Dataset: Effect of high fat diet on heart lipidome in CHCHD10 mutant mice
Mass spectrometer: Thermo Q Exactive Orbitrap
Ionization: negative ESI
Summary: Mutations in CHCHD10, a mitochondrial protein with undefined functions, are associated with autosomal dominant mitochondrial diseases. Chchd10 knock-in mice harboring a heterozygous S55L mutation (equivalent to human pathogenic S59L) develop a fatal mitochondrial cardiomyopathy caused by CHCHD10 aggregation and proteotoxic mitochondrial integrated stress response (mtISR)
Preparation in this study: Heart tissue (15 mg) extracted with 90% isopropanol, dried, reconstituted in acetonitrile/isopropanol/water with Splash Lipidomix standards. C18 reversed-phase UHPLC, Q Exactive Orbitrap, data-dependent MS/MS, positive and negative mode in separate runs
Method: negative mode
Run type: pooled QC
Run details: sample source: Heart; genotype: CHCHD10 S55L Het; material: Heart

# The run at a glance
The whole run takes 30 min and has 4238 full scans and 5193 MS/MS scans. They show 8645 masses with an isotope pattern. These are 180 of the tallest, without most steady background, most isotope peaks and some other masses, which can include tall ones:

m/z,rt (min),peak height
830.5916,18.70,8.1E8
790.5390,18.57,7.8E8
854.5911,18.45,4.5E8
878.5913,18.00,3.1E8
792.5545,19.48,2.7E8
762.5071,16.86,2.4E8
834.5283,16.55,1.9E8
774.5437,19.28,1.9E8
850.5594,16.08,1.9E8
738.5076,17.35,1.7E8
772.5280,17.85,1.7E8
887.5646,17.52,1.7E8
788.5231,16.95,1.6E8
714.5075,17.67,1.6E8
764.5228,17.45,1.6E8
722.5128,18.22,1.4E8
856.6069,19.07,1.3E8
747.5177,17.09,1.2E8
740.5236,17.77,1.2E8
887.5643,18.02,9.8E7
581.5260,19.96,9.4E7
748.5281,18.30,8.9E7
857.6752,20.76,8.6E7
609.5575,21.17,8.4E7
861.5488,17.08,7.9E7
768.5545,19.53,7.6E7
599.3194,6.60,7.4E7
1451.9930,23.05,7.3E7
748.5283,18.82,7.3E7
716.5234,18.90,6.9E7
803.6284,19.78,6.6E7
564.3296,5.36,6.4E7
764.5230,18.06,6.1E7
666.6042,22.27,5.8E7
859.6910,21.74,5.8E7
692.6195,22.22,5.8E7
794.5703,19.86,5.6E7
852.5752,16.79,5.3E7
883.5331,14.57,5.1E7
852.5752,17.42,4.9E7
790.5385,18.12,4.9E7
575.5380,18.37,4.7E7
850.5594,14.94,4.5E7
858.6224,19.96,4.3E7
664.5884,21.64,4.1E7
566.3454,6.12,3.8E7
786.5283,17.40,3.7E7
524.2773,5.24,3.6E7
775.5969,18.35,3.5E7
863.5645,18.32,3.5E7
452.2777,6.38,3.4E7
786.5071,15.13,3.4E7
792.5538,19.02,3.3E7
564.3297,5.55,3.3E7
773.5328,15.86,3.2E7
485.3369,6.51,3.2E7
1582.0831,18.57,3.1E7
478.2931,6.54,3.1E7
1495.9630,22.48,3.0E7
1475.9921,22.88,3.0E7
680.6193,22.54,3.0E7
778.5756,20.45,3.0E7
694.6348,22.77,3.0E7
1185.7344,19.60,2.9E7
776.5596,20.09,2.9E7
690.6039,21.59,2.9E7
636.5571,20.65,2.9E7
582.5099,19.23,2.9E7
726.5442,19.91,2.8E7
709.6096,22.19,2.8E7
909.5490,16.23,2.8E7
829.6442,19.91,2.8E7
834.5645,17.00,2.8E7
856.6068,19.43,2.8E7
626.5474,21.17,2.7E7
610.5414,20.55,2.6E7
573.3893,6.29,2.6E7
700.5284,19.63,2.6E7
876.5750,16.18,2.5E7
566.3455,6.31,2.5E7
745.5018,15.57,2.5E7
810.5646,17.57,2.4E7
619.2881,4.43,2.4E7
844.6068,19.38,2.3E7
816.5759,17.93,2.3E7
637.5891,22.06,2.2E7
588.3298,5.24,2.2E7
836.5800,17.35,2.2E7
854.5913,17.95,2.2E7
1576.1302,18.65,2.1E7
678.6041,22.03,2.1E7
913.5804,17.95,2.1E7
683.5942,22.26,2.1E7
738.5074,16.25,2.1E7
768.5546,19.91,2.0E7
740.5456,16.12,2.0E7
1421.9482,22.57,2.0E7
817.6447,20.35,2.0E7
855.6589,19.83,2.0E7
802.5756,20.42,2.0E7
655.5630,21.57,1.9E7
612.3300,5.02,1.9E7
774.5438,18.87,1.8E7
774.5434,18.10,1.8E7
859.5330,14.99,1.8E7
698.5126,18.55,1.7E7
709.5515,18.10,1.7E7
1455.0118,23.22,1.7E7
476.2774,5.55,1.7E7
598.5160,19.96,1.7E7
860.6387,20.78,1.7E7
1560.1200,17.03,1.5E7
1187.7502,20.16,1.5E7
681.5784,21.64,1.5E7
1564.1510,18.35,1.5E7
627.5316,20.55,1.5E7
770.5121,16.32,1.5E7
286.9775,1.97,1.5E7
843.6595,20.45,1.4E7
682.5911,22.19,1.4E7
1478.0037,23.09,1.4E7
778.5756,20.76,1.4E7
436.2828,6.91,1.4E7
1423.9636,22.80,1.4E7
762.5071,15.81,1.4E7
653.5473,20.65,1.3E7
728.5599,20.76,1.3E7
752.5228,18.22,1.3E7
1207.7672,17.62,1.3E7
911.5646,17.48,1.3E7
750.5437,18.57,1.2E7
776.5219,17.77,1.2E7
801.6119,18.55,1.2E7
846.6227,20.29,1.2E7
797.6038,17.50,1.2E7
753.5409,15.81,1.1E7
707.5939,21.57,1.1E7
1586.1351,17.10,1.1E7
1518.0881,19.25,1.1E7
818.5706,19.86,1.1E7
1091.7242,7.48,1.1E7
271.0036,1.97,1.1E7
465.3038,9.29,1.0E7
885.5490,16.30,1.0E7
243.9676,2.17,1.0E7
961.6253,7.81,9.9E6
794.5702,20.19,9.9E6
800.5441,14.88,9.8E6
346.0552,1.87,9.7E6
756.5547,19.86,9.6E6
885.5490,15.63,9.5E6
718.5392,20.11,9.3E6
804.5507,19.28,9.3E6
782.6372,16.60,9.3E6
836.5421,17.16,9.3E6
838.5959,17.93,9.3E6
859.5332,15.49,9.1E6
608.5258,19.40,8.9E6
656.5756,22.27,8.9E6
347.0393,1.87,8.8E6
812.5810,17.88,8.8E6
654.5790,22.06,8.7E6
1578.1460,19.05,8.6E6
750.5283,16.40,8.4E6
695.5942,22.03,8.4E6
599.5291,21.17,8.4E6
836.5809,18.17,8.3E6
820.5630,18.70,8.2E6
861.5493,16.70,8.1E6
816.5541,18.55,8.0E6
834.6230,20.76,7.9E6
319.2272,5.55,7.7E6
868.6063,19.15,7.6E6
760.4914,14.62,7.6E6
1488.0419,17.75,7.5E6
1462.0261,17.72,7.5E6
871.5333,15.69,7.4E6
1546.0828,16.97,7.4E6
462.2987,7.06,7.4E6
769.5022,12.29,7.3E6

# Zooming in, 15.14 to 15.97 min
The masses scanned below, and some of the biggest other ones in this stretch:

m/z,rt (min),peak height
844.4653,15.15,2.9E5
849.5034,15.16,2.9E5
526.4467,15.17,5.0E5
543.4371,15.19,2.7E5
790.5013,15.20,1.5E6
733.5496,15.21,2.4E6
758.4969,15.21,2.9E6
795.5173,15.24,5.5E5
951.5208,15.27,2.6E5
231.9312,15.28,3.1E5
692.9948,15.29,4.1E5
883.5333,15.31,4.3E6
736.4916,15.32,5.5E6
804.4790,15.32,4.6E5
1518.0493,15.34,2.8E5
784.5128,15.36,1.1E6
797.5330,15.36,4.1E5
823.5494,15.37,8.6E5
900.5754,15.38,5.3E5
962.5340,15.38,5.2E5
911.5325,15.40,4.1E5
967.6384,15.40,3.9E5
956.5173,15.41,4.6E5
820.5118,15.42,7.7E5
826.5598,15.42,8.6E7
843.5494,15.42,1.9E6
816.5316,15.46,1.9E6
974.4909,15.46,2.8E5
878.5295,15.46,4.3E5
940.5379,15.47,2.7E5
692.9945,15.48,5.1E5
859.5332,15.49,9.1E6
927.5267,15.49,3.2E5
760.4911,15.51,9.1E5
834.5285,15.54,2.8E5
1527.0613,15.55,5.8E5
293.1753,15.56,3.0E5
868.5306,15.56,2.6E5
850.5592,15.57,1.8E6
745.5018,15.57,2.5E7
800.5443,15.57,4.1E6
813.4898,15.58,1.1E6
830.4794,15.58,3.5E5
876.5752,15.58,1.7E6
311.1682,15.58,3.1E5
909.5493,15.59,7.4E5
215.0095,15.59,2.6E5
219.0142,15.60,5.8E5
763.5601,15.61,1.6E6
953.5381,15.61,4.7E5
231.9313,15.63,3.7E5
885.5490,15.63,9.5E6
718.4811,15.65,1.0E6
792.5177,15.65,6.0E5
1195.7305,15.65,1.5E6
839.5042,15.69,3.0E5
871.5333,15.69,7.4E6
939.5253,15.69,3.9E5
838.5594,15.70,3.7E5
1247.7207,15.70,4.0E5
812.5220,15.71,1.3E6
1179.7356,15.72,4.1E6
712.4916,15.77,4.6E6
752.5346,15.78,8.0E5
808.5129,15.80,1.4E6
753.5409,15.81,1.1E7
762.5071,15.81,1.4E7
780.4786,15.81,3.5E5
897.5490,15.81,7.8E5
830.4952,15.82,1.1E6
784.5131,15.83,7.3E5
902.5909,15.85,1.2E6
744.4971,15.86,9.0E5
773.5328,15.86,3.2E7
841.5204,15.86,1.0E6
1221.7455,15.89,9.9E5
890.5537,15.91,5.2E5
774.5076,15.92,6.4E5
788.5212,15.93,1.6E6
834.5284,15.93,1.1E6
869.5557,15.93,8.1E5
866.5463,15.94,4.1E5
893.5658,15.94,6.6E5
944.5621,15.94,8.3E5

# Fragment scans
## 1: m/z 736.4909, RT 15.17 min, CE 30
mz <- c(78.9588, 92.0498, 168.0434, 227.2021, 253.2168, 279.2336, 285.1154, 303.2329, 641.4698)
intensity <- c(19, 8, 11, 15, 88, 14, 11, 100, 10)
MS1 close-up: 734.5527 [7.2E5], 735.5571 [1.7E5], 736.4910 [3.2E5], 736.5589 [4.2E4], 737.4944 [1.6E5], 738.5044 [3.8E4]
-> Likely formula C41H72NO8P ([M-H]-, ion C41H71NO8P-). Likely class: Glycerophospholipids.
Peak formulas, by exact mass: 78.9588 = O3P-; 92.0498 = C6H6N-; 168.0434 = C4H11NO4P-; 227.2021 = C14H27O2-; 253.2168 = C16H29O2-; 279.2336 = C18H31O2-; 285.1154 = C20H15NO-•; 303.2329 = C20H31O2-; 641.4698 = C40H66O4P-

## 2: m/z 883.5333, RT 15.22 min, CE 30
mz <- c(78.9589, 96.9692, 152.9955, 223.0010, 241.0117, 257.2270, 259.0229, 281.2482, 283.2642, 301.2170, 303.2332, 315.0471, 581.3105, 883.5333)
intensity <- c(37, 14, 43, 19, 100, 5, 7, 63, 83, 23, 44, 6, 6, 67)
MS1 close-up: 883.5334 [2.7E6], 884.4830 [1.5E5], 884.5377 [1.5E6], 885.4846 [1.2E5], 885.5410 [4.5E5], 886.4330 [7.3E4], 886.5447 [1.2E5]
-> Fragments are those of a phosphatidylinositol. Mass fits PI 38:5, C47H81O13P, as [M-H]-.
Peak formulas, by exact mass: 78.9589 = O3P-; 96.9692 = H2O4P-; 152.9955 = C3H6O5P-; 223.0010 = C6H8O7P-; 241.0117 = C6H10O8P-; 257.2270 = C19H29-; 259.0229 = C6H12O9P-; 281.2482 = C18H33O2-; 283.2642 = C18H35O2-; 301.2170 = C20H29O2-; 303.2332 = C20H31O2-; 581.3105 = C27H50O11P-; 883.5333 = precursor

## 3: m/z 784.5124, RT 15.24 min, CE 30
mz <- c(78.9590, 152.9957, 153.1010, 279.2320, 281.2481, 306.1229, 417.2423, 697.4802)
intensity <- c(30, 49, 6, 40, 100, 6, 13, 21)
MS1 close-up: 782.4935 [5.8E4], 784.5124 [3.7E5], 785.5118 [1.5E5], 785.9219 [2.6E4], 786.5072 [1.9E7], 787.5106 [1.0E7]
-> PS 18:1_18:2, C42H76NO10P, [M-H]-; phosphatidylserine by its class-specific fragments.
Peak formulas, by exact mass: 78.9590 = O3P-; 152.9957 = C3H6O5P-; 279.2320 = C18H31O2-; 281.2481 = C18H33O2-; 417.2423 = C28H33O3-; 697.4802 = C39H70O8P-

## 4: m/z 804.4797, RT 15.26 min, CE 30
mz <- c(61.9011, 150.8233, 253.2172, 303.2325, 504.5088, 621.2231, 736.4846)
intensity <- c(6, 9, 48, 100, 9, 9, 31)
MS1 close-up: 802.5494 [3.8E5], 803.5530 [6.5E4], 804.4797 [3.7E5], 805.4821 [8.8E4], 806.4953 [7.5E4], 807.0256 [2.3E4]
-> Elutes with scan 1, and together they fit one molecule, C41H72NO8P, as [M-H]- there and [M-H+HCOONa]- here. Tentatively the lipid PE 36:5 (C41H72NO8P, [M-H+HCOONa]-). Another ion of the same compound would help confirm this.
Peak formulas, by exact mass: 253.2172 = C16H29O2-; 303.2325 = C20H31O2-

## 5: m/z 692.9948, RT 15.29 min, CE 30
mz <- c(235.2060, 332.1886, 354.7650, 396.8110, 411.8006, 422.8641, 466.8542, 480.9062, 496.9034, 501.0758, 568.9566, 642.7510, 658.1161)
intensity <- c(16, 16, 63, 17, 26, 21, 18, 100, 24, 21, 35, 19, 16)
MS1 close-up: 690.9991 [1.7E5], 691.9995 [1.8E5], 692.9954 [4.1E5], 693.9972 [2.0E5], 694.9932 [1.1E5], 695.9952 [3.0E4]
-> Reads as inorganic or metal-containing ion.

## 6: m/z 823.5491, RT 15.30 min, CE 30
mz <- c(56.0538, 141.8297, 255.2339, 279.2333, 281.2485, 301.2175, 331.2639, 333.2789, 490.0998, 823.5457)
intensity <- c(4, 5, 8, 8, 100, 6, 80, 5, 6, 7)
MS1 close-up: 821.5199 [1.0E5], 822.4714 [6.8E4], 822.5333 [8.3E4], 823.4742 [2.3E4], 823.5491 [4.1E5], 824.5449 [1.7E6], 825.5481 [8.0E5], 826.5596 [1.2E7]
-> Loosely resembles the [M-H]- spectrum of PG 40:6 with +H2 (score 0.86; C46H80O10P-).

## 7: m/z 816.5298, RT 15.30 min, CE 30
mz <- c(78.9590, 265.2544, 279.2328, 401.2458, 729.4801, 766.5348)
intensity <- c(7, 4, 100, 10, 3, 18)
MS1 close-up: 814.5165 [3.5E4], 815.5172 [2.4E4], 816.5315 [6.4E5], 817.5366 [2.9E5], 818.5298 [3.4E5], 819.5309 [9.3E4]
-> Tentatively the lipid PC 36:4 (C44H80NO8P, [M+Cl]-).
Peak formulas, by exact mass: 265.2544 = C18H33O-; 279.2328 = C18H31O2-

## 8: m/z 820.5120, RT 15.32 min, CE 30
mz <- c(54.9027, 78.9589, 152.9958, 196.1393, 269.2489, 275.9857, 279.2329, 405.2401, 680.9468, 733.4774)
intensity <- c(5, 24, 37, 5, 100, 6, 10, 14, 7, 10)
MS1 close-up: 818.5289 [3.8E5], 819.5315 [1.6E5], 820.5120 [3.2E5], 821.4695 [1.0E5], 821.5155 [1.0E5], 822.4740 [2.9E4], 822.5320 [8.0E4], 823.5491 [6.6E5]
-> Lipid PS 39:6 (C45H76NO10P, [M-H]-); chains and positions are not fixed.
Peak formulas, by exact mass: 78.9589 = O3P-; 152.9958 = C3H6O5P-; 269.2489 = C17H33O2-; 279.2329 = C18H31O2-; 405.2401 = C20H38O6P-

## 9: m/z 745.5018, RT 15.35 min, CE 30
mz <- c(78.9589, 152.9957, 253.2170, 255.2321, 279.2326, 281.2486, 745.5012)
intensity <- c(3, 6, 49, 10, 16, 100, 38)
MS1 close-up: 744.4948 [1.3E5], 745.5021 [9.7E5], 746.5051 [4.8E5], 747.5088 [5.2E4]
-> Fragments are those of a phosphatidylglycerol (or its isomer BMP). Mass fits PG 16:1_18:1, C40H75O10P, as [M-H]-. Double-bond positions are not determined.
Peak formulas, by exact mass: 152.9957 = C3H6O5P-; 253.2170 = C16H29O2-; 255.2321 = C16H31O2-; 279.2326 = C18H31O2-; 281.2486 = C18H33O2-; 745.5012 = precursor

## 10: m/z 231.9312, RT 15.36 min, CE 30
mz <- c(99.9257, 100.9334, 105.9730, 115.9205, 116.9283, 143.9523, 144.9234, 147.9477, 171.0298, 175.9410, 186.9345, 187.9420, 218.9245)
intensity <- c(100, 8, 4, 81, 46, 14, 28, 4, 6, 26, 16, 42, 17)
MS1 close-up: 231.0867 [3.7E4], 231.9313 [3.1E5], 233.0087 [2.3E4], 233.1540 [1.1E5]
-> Reads as inorganic or metal-containing ion.

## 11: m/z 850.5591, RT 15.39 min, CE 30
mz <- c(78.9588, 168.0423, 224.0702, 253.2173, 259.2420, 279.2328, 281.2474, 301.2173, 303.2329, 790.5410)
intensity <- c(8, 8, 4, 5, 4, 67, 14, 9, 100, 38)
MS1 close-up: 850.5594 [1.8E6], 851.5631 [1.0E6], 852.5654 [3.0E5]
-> phosphatidylcholine; PC 18:2_20:4; C46H80NO8P; [M+HCOO]-. Chain lengths come from the fragments; sn-positions and double-bond positions are open.
Peak formulas, by exact mass: 78.9588 = O3P-; 168.0423 = C4H11NO4P-; 253.2173 = C16H29O2-; 259.2420 = C19H31-; 279.2328 = C18H31O2-; 301.2173 = C20H29O2-; 303.2329 = C20H31O2-; 790.5410 = C45H77NO8P-

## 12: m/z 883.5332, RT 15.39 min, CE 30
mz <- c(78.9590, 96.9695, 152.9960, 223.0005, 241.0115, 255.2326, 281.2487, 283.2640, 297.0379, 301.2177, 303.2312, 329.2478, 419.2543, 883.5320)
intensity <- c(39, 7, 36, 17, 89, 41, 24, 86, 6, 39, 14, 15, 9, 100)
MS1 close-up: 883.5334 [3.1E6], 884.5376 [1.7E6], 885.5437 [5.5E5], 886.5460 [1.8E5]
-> phosphatidylinositol; PI 38:5; C47H81O13P; [M-H]-.
Peak formulas, by exact mass: 78.9590 = O3P-; 96.9695 = H2O4P-; 152.9960 = C3H6O5P-; 223.0005 = C6H8O7P-; 241.0115 = C6H10O8P-; 255.2326 = C16H31O2-; 281.2487 = C18H33O2-; 283.2640 = C18H35O2-; 297.0379 = C9H14O9P-; 301.2177 = C20H29O2-; 329.2478 = C22H33O2-; 883.5320 = precursor

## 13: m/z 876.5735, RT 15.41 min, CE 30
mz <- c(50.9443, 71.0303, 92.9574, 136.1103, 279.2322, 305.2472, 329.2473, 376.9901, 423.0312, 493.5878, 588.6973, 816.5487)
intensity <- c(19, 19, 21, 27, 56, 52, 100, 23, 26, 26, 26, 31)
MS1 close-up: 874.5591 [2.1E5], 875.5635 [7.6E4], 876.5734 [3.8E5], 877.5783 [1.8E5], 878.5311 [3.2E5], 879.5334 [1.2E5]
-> Tentative composition C49H83NO10P-.

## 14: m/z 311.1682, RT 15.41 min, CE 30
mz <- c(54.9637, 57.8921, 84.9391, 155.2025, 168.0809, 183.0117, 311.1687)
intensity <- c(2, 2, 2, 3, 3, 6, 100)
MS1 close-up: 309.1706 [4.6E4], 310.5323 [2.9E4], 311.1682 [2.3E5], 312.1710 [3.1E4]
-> Tentatively C11-LAS, CCCCCCC(CCCC)c1ccc(S(=O)(=O)O)cc1 or a related isomer (C17H28O3S, [M-H]-).

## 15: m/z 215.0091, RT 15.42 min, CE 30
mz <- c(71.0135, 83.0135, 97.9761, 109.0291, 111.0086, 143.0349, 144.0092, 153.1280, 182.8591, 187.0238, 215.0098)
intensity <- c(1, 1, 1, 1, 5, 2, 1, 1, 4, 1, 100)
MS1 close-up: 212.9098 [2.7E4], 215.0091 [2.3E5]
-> Tentative composition C10H3N2O4-.

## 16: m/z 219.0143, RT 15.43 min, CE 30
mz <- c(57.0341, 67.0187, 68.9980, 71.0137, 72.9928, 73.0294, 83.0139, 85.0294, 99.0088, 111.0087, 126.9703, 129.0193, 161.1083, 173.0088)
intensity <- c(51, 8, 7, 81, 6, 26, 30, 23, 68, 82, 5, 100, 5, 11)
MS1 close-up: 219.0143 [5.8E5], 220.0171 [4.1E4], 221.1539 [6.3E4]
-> Ion formula C7H7O8-; adduct and structure open.
Peak formulas, by exact mass: 57.0341 = C3H5O-; 67.0187 = C4H3O-; 68.9980 = C3HO2-; 71.0137 = C3H3O2-; 72.9928 = C2HO3-; 73.0294 = C3H5O2-; 83.0139 = C4H3O2-; 85.0294 = C4H5O2-; 99.0088 = C4H3O3-; 111.0087 = C5H3O3-; 129.0193 = C5H5O4-; 173.0088 = C6H5O6-

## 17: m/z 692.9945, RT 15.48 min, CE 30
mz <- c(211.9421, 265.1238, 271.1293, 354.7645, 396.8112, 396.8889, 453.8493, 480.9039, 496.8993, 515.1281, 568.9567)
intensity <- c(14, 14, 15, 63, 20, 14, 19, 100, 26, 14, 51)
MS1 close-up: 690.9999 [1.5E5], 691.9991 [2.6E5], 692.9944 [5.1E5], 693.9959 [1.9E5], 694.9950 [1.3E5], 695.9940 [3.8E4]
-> Reads as inorganic or metal-containing ion.

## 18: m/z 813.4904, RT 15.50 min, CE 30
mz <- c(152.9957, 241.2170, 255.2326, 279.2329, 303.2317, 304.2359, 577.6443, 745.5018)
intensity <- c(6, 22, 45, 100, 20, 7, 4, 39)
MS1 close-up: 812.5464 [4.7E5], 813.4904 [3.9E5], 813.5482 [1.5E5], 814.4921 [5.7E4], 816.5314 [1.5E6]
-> Comes out with scan 9, and together they fit one molecule, C40H75O10P, as [M-H]- there and [M-H+HCOONa]- here. That would make the ion C41H75NaO12P-.
Peak formulas, by exact mass: 241.2170 = C15H29O2-; 255.2326 = C16H31O2-; 279.2329 = C18H31O2-; 303.2317 = C20H31O2-

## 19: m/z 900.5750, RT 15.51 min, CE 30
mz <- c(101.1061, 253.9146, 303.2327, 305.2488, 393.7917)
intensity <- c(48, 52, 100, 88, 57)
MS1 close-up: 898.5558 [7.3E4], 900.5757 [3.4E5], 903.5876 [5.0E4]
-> Probably PC 42:9, C50H82NO8P, as [M+HCOO]-.
Peak formulas, by exact mass: 303.2327 = C20H31O2-; 305.2488 = C20H33O2-

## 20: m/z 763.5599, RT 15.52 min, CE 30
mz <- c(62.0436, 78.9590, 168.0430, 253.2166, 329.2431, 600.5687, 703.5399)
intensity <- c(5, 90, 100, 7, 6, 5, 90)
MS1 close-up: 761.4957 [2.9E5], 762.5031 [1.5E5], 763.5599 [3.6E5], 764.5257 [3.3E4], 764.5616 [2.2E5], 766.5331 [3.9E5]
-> Likely formula C39H79N2O7P ([M+HCOO]-, ion C40H80N2O9P-).
Peak formulas, by exact mass: 78.9590 = O3P-; 168.0430 = C4H11NO4P-; 253.2166 = C16H29O2-; 703.5399 = C38H76N2O7P-

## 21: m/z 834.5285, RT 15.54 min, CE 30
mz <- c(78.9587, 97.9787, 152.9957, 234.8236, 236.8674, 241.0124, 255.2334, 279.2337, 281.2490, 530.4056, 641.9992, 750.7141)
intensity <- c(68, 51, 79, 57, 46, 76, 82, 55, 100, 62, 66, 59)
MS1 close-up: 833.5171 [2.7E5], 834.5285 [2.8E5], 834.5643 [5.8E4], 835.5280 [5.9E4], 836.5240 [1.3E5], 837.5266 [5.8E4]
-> Tentative composition C46H77NO10P-.
Peak formulas, by exact mass: 78.9587 = O3P-; 152.9957 = C3H6O5P-; 241.0124 = C6H10O8P-; 255.2334 = C16H31O2-; 279.2337 = C18H31O2-; 281.2490 = C18H33O2-; 530.4056 = C29H56NO7-

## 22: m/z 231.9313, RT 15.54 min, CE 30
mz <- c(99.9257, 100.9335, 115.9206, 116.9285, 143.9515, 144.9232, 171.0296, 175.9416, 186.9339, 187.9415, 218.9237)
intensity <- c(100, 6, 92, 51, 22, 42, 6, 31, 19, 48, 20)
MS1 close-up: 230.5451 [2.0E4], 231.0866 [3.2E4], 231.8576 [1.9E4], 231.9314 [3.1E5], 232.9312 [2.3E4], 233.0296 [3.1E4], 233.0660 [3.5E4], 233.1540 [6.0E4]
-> Reads as inorganic or metal-containing ion.

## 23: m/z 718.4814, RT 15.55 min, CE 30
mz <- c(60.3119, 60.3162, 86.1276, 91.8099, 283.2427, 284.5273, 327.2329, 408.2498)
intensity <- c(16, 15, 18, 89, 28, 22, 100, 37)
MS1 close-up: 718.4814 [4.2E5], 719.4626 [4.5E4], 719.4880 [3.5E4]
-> Lipid PE O-36:7 (C41H70NO7P, [M-H]-); chains and positions are not fixed.

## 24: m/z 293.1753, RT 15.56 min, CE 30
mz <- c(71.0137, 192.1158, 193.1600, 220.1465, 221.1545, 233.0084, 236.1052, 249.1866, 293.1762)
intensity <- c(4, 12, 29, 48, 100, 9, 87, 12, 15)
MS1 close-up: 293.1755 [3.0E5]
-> [M-H]- of C17H26O4; probably CC(C)(C)C1=CC(O)(CCC(=O)O)C=C(C(C)(C)C)C1=O or a near isomer. Likely class: Prenol lipids.
Peak formulas, by exact mass: 71.0137 = C3H3O2-; 192.1158 = C12H16O2-•; 193.1600 = C13H21O-; 220.1465 = C14H20O2-•; 221.1545 = C14H21O2-; 236.1052 = C13H16O4-•; 249.1866 = C16H25O2-; 293.1762 = precursor
Candidates for C17H26O4 [M-H]-, with the chance of each: CC(C)(C)C1=CC(O)(CCC(=O)O)C=C(C(C)(C)C)C1=O, p=0.44; other, p=0.56

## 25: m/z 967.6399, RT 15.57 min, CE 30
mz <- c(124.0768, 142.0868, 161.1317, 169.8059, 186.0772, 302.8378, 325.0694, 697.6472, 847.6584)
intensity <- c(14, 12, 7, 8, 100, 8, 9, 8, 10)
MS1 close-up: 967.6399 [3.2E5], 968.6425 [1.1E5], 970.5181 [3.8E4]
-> No annotation.

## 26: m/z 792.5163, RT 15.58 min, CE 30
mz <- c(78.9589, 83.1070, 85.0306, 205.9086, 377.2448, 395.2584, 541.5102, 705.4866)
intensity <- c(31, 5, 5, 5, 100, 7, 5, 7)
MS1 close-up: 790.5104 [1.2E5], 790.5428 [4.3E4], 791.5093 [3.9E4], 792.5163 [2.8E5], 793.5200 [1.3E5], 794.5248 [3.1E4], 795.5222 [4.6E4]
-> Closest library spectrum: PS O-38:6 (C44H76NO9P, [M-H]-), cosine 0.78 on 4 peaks; too weak to name it.

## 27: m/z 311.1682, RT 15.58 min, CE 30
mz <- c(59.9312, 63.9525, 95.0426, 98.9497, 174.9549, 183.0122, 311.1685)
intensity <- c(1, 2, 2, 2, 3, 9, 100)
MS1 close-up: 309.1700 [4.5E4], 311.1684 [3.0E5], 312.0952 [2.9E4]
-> Tentative composition C17H27O3S-.

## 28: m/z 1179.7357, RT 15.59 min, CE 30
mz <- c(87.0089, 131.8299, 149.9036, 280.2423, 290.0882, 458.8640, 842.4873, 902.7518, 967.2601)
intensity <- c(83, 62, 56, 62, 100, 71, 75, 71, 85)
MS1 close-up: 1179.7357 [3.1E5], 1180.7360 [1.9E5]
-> Tentatively GM3 d18:1/18:0, CCCCCCCCCCCCCC=CC(O)C(COC1OC(CO)C(OC2OC(CO)C(O)C(OC3(C(=O)O)CC(O)C(NC(C)=O)C(C(O)C(O)CO)O3)C2O)C(O)C1O)NC(=O)CCCCCCCCCCCCCCCCC or a related isomer (C59H108N2O21, [M-H]-).

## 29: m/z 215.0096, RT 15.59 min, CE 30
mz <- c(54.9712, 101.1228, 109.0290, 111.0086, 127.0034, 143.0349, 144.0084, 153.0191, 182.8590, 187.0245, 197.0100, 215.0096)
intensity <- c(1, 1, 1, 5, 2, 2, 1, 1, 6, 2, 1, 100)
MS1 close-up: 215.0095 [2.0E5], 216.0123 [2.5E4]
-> Tentative composition C10H3N2O4-.

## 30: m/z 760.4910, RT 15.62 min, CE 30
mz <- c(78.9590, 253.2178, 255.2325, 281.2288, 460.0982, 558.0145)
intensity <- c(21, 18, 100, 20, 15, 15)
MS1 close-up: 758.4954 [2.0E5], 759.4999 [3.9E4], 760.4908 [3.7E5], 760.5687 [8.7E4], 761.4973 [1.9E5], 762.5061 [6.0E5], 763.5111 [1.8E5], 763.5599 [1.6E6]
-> Likely formula C43H72NO8P ([M-H]-, ion C43H71NO8P-). A better scan would help confirm this.
Peak formulas, by exact mass: 78.9590 = O3P-; 253.2178 = C16H29O2-; 255.2325 = C16H31O2-

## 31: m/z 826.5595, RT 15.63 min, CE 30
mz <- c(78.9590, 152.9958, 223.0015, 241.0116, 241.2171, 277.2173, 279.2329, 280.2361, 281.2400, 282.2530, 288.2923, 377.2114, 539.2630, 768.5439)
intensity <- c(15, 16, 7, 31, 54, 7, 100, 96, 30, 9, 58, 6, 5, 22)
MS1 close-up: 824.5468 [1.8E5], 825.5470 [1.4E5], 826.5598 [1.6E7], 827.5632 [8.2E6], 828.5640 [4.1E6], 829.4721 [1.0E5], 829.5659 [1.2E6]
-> This mass peaks at the same time as that of scan 7, and together they fit one molecule, C44H80NO8P, as [M+Cl]- there and [M+HCOO]- here. So this ion is probably C45H81NO10P-.
Peak formulas, by exact mass: 78.9590 = O3P-; 152.9958 = C3H6O5P-; 223.0015 = C6H8O7P-; 241.0116 = C6H10O8P-; 241.2171 = C15H29O2-; 277.2173 = C18H29O2-; 279.2329 = C18H31O2-; 377.2114 = C25H29O3-

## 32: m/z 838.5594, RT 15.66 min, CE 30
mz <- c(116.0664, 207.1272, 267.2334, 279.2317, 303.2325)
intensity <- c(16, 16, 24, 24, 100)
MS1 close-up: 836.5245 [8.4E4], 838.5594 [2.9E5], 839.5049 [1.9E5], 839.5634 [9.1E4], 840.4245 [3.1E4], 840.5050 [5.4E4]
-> Tentative composition C46H81NO10P-.
Peak formulas, by exact mass: 207.1272 = C12H17NO2-•; 267.2334 = C17H31O2-; 303.2325 = C20H31O2-

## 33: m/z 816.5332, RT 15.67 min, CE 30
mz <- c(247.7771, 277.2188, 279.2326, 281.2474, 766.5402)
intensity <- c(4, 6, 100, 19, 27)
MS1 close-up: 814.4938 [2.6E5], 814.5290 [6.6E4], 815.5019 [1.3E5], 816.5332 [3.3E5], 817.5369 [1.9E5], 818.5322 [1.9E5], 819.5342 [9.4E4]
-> Tentative composition C44H80ClNO8P-.
Peak formulas, by exact mass: 279.2326 = C18H31O2-

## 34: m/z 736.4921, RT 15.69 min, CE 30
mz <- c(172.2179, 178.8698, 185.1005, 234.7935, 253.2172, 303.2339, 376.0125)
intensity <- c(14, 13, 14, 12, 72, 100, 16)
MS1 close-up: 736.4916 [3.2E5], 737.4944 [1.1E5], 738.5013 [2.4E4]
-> This mass peaks at the same time as that of scan 4, and together they fit one molecule, C41H72NO8P, as [M-H+HCOONa]- there and [M-H]- here. That would make the ion C41H71NO8P-.
Peak formulas, by exact mass: 253.2172 = C16H29O2-

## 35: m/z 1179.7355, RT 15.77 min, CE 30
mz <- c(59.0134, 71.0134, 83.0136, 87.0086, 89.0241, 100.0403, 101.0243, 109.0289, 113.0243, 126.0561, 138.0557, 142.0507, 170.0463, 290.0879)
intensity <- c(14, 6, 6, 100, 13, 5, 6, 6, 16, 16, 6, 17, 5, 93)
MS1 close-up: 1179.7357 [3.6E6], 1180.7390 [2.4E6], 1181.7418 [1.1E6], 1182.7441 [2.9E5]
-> Likely formula C59H108N2O21 ([M-H]-, ion C59H107N2O21-).
Peak formulas, by exact mass: 59.0134 = C2H3O2-; 71.0134 = C3H3O2-; 83.0136 = C4H3O2-; 87.0086 = C3H3O3-; 89.0241 = C3H5O3-; 100.0403 = C4H6NO2-; 101.0243 = C4H5O3-; 109.0289 = C6H5O2-; 113.0243 = C5H5O3-; 126.0561 = C6H8NO2-; 138.0557 = C7H8NO2-; 142.0507 = C6H8NO3-; 170.0463 = C7H8NO4-; 290.0879 = C11H16NO8-
Candidates for C59H108N2O21 [M-H]-, with the chance of each: GM3 d18:1/18:0, CCCCCCCCCCCCCC=CC(O)C(COC1OC(CO)C(OC2OC(CO)C(O)C(OC3(C(=O)O)CC(O)C(NC(C)=O)C(C(O)C(O)CO)O3)C2O)C(O)C1O)NC(=O)CCCCCCCCCCCCCCCCC, p=0.27; GM3 d20:1/16:0, CCCCCCCCCCCCCCCC=CC(O)C(COC1OC(CO)C(OC2OC(CO)C(O)C(OC3(C(=O)O)CC(O)C(NC(C)=O)C(C(O)C(O)CO)O3)C2O)C(O)C1O)NC(=O)CCCCCCCCCCCCCCC, p=0.13; CCCCCCCCCCCCCCCCC=CC(O)C(COC1OC(CO)C(OC2OC(CO)C(O)C(OC3(C(=O)O)CC(O)C(NC(C)=O)C(C(O)C(O)CO)O3)C2O)C(O)C1O)NC(=O)CCCCCCCCCCCCCC, p=0.04; CCCCCCCCCCCCCCCCCC=CC(O)C(COC1OC(CO)C(OC2OC(CO)C(O)C(OC3(C(=O)O)CC(O)C(NC(C)=O)C(C(O)C(O)CO)O3)C2O)C(O)C1O)NC(=O)CCCCCCCCCCCCC, p=0.04; CCCCCCCCCCC=CC(O)C(COC1OC(CO)C(OC2OC(CO)C(O)C(OC3(C(=O)O)CC(O)C(NC(C)=O)C(C(O)C(O)CO)O3)C2O)C(O)C1O)NC(=O)CCCCCCCCCCCCCCCCCCCC, p=0.03; other, p=0.49

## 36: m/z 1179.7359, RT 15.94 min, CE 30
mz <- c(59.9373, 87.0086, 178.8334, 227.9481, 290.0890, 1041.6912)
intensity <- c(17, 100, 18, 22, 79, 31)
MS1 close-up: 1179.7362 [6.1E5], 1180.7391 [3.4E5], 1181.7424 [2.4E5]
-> Tentatively GM3 d18:0/18:1, CCCCCCC=CCCCCCCCCCC(=O)NC(COC1OC(CO)C(OC2OC(CO)C(O)C(OC3(C(=O)O)CC(O)C(NC(C)=O)C(C(O)C(O)CO)O3)C2O)C(O)C1O)C(O)CCCCCCCCCCCCCCC or a related isomer (C59H108N2O21, [M-H]-).

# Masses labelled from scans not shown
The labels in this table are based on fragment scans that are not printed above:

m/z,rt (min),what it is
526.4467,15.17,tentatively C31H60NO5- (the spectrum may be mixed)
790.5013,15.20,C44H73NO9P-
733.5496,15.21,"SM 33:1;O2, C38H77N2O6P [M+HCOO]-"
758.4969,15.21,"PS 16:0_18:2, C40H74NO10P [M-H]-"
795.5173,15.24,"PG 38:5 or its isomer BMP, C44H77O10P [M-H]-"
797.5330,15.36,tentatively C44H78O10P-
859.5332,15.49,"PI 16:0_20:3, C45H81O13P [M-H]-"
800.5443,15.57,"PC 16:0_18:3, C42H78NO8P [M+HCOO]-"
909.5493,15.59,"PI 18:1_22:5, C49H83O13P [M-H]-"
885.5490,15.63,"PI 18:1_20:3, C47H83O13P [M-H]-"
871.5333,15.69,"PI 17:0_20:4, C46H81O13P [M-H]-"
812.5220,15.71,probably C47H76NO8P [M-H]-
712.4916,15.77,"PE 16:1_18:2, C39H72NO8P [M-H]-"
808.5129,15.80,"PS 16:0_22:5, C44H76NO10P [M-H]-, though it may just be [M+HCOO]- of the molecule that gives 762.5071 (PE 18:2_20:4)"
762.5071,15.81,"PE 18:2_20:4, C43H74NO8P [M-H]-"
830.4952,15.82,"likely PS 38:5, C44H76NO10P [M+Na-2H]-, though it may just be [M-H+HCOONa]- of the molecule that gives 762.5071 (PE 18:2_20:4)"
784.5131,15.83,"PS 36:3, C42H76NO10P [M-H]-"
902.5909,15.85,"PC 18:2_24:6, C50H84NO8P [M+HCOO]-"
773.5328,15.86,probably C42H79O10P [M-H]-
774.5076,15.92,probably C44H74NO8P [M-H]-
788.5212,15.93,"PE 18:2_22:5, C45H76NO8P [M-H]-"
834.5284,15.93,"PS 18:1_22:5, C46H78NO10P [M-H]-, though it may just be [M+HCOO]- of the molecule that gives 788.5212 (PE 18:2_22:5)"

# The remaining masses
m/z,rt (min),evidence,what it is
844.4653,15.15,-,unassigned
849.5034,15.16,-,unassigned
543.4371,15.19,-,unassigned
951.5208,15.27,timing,probably [M-H+HCOONa]- of the molecule that gives 883.5333 (PI 38:5)
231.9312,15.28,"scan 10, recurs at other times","probably an inorganic or metal-containing ion (perhaps background, or a peak's tail)"
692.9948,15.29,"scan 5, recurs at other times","probably an inorganic or metal-containing ion (perhaps background, or a peak's tail)"
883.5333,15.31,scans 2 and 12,"PI 38:5, C47H81O13P [M-H]-"
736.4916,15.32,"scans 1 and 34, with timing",probably [M-H]- of the molecule that gives 804.4790 (tentatively PE 36:5)
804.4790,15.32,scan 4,"tentatively PE 36:5, C41H72NO8P [M-H+HCOONa]-"
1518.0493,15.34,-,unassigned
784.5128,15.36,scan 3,"PS 18:1_18:2, C42H76NO10P [M-H]-"
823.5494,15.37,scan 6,unassigned
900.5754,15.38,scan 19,"likely PC 42:9, C50H82NO8P [M+HCOO]-"
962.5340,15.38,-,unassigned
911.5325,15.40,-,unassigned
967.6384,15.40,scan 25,unassigned
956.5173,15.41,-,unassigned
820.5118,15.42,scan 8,"PS 39:6, C45H76NO10P [M-H]-"
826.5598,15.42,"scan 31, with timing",probably [M+HCOO]- of the molecule that gives 816.5316 (tentatively PC 36:4)
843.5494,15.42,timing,probably [M+NO3]- of the molecule that gives 816.5316 (tentatively PC 36:4)
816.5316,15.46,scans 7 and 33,"tentatively PC 36:4, C44H80NO8P [M+Cl]-"
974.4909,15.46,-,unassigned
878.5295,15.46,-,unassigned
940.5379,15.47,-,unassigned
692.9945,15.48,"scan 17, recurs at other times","probably an inorganic or metal-containing ion (perhaps background, or a peak's tail)"
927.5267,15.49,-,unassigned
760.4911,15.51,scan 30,probably C43H72NO8P [M-H]-
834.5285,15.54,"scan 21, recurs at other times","tentatively C46H77NO10P- (perhaps background, or a peak's tail)"
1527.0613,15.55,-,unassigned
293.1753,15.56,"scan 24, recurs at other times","likely CC(C)(C)C1=CC(O)(CCC(=O)O)C=C(C(C)(C)C)C1=O or an isomer, C17H26O4 [M-H]-, usually a lab contaminant (perhaps background, or a peak's tail)"
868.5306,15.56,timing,probably [M+HCOO+HCOONa]- of the molecule that gives 800.5443 (PC 16:0_18:3)
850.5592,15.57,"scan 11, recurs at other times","PC 18:2_20:4, C46H80NO8P [M+HCOO]- (perhaps background, or a peak's tail)"
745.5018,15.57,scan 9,"PG 16:1_18:1 or its isomer BMP, C40H75O10P [M-H]-"
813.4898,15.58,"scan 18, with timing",probably [M-H+HCOONa]- of the molecule that gives 745.5018 (PG 16:1_18:1 or its isomer BMP)
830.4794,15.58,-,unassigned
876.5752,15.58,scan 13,tentatively C49H83NO10P-
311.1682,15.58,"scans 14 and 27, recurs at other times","tentatively C11-LAS or an isomer, C17H28O3S [M-H]-, usually a lab contaminant (perhaps background, or a peak's tail)"
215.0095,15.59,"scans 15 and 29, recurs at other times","tentatively C10H3N2O4- (perhaps background, or a peak's tail)"
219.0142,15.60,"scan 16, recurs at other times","C7H7O8- (perhaps background, or a peak's tail)"
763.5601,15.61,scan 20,probably C39H79N2O7P [M+HCOO]-
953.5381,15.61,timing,probably [M-H+HCOONa]- of the molecule that gives 885.5490 (PI 18:1_20:3)
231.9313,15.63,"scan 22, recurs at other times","probably an inorganic or metal-containing ion (perhaps background, or a peak's tail)"
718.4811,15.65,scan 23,"likely PE O-36:7, C41H70NO7P [M-H]-"
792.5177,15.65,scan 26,unassigned
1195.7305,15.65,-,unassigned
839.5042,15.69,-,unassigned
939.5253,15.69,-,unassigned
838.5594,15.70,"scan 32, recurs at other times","tentatively C46H81NO10P- (perhaps background, or a peak's tail)"
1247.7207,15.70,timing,probably [M-H+HCOONa]- of the molecule that gives 1179.7356 (tentatively GM3 d18:1/18:0 or an isomer)
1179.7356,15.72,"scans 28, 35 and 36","tentatively GM3 d18:1/18:0 or an isomer, C59H108N2O21 [M-H]-"
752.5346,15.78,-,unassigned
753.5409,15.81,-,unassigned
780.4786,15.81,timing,probably [M-H+HCOONa]- of the molecule that gives 712.4916 (PE 16:1_18:2)
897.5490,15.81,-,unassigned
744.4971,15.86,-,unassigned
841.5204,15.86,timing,probably [M-H+HCOONa]- of the molecule that gives 773.5328 (C42H79O10P)
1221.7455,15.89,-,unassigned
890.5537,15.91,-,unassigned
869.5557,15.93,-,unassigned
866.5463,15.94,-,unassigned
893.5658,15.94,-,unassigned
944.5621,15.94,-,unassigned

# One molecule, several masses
- At 15.31 min, 2 masses probably come from one molecule, PI 38:5 (C47H81O13P): 883.5333 [M-H]- and 951.5208 [M-H+HCOONa]-.
- At 15.32 min, 2 masses probably come from one molecule, tentatively PE 36:5 (C41H72NO8P): 804.4790 [M-H+HCOONa]- and 736.4916 [M-H]-.
- At 15.46 min, 3 masses probably come from one molecule, tentatively PC 36:4 (C44H80NO8P): 816.5316 [M+Cl]-, 826.5598 [M+HCOO]- and 843.5494 [M+NO3]-.
- At 15.57 min, 2 masses probably come from one molecule, PG 16:1_18:1 or its isomer BMP (C40H75O10P): 745.5018 [M-H]- and 813.4898 [M-H+HCOONa]-.
- At 15.57 min, 2 masses probably come from one molecule, PC 16:0_18:3 (C42H78NO8P): 800.5443 [M+HCOO]- and 868.5306 [M+HCOO+HCOONa]-.
- At 15.63 min, 2 masses probably come from one molecule, PI 18:1_20:3 (C47H83O13P): 885.5490 [M-H]- and 953.5381 [M-H+HCOONa]-.
- At 15.72 min, 2 masses probably come from one molecule, tentatively GM3 d18:1/18:0 or an isomer (C59H108N2O21): 1179.7356 [M-H]- and 1247.7207 [M-H+HCOONa]-.
- At 15.77 min, 2 masses probably come from one molecule, PE 16:1_18:2 (C39H72NO8P): 712.4916 [M-H]- and 780.4786 [M-H+HCOONa]-.
- At 15.86 min, 2 masses probably come from one molecule, C42H79O10P: 773.5328 [M-H]- and 841.5204 [M-H+HCOONa]-.